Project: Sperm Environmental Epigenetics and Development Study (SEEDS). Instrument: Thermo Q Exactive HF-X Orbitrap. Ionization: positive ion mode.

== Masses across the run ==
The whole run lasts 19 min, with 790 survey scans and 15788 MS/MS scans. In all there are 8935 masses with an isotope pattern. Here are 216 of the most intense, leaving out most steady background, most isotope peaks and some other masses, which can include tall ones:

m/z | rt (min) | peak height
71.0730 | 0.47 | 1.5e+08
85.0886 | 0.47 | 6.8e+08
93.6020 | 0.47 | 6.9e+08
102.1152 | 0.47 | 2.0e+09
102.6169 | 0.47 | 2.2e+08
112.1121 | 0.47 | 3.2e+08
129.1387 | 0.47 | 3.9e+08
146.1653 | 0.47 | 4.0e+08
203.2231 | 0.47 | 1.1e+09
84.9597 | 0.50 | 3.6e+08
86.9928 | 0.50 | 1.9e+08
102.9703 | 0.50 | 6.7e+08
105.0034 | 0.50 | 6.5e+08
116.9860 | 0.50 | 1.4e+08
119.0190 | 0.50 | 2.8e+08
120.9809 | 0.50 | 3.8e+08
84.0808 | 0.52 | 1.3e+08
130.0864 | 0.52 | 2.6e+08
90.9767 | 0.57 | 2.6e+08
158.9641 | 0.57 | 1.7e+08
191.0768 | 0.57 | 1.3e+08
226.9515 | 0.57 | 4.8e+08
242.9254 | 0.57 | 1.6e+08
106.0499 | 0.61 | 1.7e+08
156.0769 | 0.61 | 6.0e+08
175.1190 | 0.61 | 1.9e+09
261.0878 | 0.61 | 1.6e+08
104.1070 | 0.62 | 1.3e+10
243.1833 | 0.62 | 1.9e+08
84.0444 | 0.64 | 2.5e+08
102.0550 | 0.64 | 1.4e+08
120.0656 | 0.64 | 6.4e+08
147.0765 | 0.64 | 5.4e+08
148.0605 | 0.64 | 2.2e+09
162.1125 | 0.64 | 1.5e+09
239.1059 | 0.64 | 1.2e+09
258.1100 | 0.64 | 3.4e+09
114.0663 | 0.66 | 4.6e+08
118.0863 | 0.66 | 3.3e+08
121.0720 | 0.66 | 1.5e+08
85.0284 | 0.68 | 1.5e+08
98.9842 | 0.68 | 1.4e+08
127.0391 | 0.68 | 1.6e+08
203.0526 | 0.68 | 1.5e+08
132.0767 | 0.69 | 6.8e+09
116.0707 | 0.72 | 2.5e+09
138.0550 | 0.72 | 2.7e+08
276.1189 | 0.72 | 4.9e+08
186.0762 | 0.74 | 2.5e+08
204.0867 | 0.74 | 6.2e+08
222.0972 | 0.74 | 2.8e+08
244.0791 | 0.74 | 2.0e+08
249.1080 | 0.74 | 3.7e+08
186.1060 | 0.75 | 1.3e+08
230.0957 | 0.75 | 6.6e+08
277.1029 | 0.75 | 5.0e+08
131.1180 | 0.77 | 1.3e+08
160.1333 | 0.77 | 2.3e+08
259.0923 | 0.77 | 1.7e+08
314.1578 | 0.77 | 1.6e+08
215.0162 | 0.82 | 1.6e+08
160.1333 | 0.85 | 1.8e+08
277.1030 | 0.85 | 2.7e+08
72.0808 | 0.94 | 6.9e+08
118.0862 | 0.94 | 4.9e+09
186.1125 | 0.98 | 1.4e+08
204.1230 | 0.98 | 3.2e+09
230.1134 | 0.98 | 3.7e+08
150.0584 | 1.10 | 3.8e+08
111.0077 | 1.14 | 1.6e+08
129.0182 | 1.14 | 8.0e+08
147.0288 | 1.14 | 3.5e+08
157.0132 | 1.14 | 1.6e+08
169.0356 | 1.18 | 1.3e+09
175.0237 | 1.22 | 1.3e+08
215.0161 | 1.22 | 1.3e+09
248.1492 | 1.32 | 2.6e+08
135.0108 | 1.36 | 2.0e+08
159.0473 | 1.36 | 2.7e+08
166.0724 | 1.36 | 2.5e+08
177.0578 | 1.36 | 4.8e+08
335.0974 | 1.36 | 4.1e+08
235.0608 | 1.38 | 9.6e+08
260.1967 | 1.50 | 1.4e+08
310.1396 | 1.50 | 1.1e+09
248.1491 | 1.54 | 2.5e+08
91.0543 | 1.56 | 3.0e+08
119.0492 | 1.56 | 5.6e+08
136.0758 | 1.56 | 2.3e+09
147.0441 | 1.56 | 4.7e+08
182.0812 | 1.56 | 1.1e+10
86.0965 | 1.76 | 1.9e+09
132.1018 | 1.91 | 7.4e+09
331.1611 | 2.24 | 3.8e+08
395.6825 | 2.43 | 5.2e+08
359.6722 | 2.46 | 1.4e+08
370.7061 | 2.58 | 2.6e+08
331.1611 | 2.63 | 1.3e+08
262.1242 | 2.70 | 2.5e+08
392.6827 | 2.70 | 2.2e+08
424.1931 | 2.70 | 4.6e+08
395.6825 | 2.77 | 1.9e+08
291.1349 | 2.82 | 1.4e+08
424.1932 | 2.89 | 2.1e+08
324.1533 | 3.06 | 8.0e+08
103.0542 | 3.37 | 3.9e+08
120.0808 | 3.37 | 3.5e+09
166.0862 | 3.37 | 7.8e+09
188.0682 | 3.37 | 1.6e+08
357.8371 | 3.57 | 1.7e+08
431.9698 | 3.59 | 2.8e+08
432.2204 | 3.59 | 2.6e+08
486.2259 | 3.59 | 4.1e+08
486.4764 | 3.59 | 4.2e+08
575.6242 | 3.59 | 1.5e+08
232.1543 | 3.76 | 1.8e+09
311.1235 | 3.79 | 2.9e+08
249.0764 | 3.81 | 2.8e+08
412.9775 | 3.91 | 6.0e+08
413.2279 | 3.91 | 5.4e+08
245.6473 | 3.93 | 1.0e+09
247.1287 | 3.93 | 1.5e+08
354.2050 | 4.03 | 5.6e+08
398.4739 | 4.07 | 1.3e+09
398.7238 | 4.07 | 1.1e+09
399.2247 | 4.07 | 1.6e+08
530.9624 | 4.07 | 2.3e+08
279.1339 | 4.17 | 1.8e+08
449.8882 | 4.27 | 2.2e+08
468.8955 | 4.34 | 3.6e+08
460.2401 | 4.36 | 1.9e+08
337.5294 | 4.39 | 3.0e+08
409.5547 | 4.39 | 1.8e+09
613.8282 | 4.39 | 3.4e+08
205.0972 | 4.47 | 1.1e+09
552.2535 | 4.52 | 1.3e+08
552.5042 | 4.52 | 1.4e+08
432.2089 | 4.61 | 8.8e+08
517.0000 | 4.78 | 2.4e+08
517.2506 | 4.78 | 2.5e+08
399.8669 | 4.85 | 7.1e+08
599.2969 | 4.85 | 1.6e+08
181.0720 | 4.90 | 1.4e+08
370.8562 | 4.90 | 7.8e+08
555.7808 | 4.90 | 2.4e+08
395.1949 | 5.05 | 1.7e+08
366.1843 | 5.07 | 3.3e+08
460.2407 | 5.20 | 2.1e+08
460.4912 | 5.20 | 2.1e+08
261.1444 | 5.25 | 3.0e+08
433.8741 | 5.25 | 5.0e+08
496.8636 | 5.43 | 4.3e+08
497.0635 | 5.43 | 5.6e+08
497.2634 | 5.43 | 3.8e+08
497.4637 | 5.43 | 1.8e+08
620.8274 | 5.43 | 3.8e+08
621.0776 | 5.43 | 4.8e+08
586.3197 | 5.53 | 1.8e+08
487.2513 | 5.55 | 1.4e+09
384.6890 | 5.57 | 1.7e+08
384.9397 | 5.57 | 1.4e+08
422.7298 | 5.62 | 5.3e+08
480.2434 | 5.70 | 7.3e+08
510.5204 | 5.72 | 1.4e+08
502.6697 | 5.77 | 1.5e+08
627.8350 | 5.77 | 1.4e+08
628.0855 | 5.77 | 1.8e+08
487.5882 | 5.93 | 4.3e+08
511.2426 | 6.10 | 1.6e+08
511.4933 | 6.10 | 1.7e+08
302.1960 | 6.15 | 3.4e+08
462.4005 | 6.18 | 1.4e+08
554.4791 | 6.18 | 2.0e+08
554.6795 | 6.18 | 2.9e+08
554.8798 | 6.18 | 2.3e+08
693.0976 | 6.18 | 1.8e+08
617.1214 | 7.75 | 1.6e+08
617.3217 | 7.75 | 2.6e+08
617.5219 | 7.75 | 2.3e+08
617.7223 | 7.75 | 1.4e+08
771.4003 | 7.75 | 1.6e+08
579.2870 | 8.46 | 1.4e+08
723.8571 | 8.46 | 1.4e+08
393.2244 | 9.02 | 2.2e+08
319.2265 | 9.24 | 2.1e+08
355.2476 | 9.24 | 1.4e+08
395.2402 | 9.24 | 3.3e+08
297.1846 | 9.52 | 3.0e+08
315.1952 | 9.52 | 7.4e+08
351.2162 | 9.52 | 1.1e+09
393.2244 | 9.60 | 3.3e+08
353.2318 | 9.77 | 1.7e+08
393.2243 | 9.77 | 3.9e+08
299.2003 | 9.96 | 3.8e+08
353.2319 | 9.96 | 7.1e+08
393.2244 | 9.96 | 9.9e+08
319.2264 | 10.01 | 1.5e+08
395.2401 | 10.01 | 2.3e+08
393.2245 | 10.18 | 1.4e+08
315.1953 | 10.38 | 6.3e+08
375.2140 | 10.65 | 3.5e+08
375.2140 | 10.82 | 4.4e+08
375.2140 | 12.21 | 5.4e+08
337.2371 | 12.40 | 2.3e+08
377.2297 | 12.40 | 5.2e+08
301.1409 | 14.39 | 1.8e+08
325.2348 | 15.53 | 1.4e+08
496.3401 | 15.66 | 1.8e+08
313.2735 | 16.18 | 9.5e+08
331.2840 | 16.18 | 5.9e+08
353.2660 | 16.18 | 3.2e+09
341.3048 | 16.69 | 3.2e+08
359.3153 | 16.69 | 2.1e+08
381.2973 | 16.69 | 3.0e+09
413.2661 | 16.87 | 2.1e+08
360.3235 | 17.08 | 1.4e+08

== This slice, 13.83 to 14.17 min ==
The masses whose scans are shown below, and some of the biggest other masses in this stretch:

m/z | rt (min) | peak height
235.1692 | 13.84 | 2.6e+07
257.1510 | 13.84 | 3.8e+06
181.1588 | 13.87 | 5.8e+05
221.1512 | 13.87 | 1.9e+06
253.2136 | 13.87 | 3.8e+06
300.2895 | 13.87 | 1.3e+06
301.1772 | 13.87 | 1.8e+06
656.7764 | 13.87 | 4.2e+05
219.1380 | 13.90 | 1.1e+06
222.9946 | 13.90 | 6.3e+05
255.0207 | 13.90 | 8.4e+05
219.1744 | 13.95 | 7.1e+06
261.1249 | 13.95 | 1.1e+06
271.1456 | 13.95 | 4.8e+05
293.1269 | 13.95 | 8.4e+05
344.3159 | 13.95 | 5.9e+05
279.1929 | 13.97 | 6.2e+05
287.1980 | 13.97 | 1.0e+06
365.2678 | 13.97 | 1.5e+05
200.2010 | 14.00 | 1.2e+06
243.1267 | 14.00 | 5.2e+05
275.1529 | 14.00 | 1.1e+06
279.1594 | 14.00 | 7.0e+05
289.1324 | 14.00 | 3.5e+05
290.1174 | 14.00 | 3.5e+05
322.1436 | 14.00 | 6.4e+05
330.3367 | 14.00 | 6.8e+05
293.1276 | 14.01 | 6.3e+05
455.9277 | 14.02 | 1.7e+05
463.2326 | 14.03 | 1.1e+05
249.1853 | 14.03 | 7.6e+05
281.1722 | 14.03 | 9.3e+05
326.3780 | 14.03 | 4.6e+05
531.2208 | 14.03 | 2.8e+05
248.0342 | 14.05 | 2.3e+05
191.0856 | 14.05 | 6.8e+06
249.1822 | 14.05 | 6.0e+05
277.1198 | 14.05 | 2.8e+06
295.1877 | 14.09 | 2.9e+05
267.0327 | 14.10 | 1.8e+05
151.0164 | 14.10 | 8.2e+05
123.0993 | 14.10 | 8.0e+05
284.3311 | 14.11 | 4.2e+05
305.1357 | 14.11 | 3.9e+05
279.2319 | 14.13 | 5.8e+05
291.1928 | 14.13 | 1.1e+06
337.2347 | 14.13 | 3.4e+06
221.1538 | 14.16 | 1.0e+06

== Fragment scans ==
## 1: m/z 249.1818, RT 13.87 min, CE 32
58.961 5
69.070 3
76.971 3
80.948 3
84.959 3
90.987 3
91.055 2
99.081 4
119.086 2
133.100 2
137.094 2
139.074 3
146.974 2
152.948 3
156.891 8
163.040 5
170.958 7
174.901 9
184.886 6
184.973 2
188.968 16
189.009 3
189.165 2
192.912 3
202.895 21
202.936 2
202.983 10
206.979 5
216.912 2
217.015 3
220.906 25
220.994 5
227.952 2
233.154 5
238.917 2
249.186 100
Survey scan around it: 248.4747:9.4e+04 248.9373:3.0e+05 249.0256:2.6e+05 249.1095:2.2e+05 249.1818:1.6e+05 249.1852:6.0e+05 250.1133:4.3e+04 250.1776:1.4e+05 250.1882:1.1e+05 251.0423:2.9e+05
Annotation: Reads as inorganic or metal-containing ion. The spectrum may be mixed.

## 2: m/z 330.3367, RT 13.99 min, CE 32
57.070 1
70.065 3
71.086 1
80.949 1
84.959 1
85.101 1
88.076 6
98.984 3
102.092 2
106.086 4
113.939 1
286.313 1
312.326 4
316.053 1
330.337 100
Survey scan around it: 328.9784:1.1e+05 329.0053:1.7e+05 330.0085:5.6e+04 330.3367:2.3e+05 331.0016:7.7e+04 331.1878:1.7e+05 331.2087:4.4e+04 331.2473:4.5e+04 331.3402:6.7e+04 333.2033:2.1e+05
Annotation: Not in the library, but it fragments like Lauryldiethanolamine (CCCCCCCCCCCCN(CCO)CCO) offset by +56.0626 = +C4H8. Likely C20H43NO2, observed as [M+H]+. The formula is firmer than the structure.
Peaks: 330.337: C20H44NO2+ (precursor); 312.326: C20H42NO+ (H2O lost); 106.086: C4H12NO2+; 102.092: C5H12NO+; 88.076: C4H10NO+; 85.101: C6H13+; 71.086: C5H11+; 70.065: C4H8N+; 57.070: C4H9+

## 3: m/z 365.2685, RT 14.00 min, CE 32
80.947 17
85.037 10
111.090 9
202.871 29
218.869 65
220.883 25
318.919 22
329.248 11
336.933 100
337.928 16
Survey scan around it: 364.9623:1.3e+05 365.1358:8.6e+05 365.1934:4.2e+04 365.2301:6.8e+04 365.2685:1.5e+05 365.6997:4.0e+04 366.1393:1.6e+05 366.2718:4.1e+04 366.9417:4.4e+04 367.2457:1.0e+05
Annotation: Ion formula C22H37O4+; adduct and structure open. A better scan would help confirm this. The spectrum may be mixed.

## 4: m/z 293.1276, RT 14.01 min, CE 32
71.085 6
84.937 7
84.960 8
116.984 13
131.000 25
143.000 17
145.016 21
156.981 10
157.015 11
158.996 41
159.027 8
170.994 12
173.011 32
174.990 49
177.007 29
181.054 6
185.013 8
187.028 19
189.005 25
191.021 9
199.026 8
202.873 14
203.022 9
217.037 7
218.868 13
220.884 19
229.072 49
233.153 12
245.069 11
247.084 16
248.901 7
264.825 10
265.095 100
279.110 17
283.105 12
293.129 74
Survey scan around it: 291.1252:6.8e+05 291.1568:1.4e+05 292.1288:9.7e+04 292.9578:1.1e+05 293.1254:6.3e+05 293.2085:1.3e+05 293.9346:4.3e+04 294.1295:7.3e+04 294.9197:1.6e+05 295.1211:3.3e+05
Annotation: Ion formula probably C14H23NaO3P+. Another ion of the same compound would help confirm this.

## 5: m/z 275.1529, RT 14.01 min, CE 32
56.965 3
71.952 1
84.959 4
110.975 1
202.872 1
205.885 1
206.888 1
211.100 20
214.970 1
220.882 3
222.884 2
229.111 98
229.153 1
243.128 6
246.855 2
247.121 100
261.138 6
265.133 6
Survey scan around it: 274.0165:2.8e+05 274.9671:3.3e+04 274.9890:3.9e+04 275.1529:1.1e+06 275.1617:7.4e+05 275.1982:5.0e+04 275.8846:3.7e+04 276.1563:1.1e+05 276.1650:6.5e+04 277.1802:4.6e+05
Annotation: Reads as metal adduct ion.

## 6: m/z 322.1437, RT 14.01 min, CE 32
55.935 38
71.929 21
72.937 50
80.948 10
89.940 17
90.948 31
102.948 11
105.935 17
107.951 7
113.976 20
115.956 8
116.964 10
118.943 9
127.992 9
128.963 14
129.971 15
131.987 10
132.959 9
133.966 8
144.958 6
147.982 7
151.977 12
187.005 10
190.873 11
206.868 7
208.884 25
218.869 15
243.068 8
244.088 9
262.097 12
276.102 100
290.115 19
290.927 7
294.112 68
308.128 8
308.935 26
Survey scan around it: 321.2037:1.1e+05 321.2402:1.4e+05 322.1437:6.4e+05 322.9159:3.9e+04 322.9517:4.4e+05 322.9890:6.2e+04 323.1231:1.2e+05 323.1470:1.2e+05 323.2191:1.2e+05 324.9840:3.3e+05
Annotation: Ion formula probably C20H20NO3+. Some main peaks are unassigned, so the spectrum may be mixed.

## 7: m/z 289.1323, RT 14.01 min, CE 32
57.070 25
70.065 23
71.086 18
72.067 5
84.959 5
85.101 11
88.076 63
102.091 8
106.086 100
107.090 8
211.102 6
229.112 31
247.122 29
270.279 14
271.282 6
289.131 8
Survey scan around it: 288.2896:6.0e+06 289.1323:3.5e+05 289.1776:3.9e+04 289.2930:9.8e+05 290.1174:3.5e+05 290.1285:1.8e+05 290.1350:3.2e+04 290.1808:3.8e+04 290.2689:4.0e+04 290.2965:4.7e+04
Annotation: Precursor loses C2H4O2 to 229.112. Small ions: 106.086 C4H12NO2+, 102.091 C5H12NO+, 88.076 C4H10NO+, 85.101 C6H13+, 71.086 C5H11+, 70.065 C4H8N+, 57.070 C4H9+. Ranked ion formulas (unconfirmed): C11H21N4O3S+ 0.16. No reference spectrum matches. The spectrum may be mixed.

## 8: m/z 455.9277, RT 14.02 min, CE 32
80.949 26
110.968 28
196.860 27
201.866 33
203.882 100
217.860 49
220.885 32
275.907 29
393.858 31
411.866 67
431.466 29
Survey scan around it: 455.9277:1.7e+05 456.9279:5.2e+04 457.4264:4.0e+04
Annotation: Reads as inorganic or metal-containing ion.

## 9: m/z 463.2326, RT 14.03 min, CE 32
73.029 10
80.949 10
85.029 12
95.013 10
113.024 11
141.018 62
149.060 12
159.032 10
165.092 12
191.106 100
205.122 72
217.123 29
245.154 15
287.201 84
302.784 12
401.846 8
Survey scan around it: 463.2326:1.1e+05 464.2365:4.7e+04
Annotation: Ion formula C25H35O8+; adduct and structure open.
Peaks: 287.201: C19H27O2+; 245.154: C16H21O2+; 217.123: C14H17O2+; 205.122: C13H17O2+; 191.106: C12H15O2+; 165.092: C10H13O2+; 149.060: C9H9O2+; 141.018: C6H5O4+; 113.024: C5H5O3+; 95.013: C5H3O2+; 85.029: C4H5O2+; 73.029: C3H5O2+

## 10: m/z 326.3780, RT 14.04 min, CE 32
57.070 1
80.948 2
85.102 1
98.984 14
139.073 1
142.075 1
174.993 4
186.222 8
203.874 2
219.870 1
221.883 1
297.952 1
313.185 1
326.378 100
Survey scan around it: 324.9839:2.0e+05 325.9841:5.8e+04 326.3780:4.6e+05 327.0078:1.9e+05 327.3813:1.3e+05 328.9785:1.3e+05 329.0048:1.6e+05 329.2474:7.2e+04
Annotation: Ion formula C22H48N+; adduct and structure open.

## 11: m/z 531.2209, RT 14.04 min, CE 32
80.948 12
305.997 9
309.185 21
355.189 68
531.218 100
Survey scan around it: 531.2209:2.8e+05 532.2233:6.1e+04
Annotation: Ion formula probably C26H36NaO10+.
Peaks: 531.218: C26H36NaO10+ (precursor); 355.189: C20H28NaO4+; 309.185: C21H25O2+

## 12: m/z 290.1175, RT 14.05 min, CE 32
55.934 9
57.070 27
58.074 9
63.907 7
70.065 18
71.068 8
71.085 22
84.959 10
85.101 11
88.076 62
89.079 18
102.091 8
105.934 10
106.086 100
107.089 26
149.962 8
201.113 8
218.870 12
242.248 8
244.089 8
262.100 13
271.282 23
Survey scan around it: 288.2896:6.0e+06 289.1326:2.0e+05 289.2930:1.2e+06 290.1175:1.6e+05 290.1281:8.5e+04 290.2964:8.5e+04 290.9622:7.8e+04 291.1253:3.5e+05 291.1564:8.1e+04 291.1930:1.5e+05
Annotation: Small ions: 106.086 C4H12NO2+, 88.076 C4H10NO+, 85.101 C6H13+, 71.085 C5H11+, 70.065 C4H8N+, 57.070 C4H9+. Ranked ion formulas (unconfirmed): C19H16NO2+ 0.80. If right, neutral C19H15NO2, [M+H]+. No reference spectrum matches. The spectrum may be mixed.

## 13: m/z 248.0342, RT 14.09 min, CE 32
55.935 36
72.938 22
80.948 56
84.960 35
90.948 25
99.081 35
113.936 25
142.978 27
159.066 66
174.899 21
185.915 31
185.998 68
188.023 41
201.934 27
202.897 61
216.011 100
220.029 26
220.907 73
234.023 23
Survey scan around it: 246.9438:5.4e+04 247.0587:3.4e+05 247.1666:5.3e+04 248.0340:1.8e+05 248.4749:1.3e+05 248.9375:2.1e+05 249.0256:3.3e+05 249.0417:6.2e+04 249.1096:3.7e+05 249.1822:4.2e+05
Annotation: Reads as inorganic or metal-containing ion. The spectrum may be mixed.

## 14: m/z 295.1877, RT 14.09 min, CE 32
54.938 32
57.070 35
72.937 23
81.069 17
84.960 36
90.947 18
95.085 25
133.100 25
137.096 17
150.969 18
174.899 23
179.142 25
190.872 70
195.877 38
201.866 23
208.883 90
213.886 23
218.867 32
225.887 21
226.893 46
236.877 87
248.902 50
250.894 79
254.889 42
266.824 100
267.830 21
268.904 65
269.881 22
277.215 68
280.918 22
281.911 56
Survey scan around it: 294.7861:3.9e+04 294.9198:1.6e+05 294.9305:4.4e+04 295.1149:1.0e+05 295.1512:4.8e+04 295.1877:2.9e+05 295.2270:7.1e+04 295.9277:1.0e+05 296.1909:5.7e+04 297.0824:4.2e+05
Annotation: Reads as inorganic or metal-containing ion. The spectrum may be mixed.

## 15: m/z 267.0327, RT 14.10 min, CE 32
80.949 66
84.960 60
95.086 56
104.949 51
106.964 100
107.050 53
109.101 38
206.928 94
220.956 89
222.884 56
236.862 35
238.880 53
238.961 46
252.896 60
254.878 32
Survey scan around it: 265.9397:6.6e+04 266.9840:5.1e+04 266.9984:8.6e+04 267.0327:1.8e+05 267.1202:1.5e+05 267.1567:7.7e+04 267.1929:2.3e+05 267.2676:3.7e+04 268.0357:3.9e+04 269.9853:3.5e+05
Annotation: Reads as inorganic or metal-containing ion. The spectrum may be mixed.

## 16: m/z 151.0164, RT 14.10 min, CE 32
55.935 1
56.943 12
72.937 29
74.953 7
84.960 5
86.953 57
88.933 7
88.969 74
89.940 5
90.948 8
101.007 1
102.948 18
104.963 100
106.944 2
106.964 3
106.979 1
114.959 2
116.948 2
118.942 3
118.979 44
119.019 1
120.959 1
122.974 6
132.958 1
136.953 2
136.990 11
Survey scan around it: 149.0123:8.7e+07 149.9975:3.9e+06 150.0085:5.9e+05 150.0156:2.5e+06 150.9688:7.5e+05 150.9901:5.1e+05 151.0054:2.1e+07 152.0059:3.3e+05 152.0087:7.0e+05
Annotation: Reads as inorganic or metal-containing ion. The spectrum may be mixed.

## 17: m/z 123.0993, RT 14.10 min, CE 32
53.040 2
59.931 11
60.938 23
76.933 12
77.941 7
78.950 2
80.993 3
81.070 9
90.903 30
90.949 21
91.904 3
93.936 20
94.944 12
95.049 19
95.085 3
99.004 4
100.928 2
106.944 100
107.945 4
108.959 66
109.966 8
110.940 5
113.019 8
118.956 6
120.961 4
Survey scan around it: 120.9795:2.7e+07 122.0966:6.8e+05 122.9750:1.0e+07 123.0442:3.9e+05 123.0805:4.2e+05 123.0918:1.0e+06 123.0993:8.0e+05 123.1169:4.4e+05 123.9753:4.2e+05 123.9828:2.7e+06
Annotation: No confident formula. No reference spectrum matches. The spectrum may be mixed.

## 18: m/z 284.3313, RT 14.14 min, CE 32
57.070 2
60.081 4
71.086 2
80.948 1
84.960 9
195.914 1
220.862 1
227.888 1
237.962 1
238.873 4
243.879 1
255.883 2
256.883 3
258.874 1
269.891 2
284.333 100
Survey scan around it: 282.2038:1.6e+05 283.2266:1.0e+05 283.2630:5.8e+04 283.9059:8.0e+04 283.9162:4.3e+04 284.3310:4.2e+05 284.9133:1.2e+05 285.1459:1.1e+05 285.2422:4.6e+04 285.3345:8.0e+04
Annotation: Small ions: 71.086 C5H11+, 60.081 C3H10N+, 57.070 C4H9+. No confident formula. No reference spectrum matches.

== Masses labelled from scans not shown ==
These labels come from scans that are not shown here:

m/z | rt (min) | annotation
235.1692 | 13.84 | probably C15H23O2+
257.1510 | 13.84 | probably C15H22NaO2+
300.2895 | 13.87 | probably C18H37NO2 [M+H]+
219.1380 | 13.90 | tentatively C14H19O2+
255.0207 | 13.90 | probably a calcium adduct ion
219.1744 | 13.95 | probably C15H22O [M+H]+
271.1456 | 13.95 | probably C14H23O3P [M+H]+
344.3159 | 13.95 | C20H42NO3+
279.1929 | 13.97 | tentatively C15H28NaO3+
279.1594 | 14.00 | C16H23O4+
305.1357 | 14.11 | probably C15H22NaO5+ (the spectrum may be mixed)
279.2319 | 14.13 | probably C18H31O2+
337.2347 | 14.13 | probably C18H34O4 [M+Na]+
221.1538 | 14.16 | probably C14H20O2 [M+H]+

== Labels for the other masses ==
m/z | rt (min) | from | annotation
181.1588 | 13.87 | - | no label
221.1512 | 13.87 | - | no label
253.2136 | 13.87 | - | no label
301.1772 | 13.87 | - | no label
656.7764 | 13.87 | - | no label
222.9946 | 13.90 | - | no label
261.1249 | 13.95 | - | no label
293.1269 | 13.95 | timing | probably [M+Na]+ of the molecule that gives 271.1456 (C14H23O3P)
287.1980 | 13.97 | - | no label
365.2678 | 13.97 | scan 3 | probably C22H37O4+ (the spectrum may be mixed)
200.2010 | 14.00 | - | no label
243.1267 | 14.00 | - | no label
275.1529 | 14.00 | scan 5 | probably a metal adduct ion
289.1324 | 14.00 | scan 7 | no label
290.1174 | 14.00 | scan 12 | no label
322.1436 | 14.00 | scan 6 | tentatively C20H20NO3+ (the spectrum may be mixed)
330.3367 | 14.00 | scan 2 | probably C20H43NO2 [M+H]+
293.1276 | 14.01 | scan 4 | tentatively C14H23NaO3P+
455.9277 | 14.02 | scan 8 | probably an inorganic or metal-containing ion
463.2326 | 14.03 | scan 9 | C25H35O8+
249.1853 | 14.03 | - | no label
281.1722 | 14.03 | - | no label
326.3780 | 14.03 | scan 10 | probably C22H48N+
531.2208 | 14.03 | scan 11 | tentatively C26H36NaO10+
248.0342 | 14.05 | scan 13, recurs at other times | probably an inorganic or metal-containing ion (perhaps background, or a peak's tail)
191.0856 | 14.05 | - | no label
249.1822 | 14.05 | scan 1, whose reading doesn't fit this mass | no label
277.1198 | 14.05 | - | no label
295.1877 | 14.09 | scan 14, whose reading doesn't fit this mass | no label
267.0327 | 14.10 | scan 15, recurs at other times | probably an inorganic or metal-containing ion (perhaps background, or a peak's tail)
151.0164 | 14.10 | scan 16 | probably an inorganic or metal-containing ion
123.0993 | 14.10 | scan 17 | no label
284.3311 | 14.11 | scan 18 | no label
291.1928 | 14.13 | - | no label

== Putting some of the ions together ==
- At 13.95 min, 2 masses probably come from one molecule, C14H23O3P: 271.1456 [M+H]+ and 293.1269 [M+Na]+.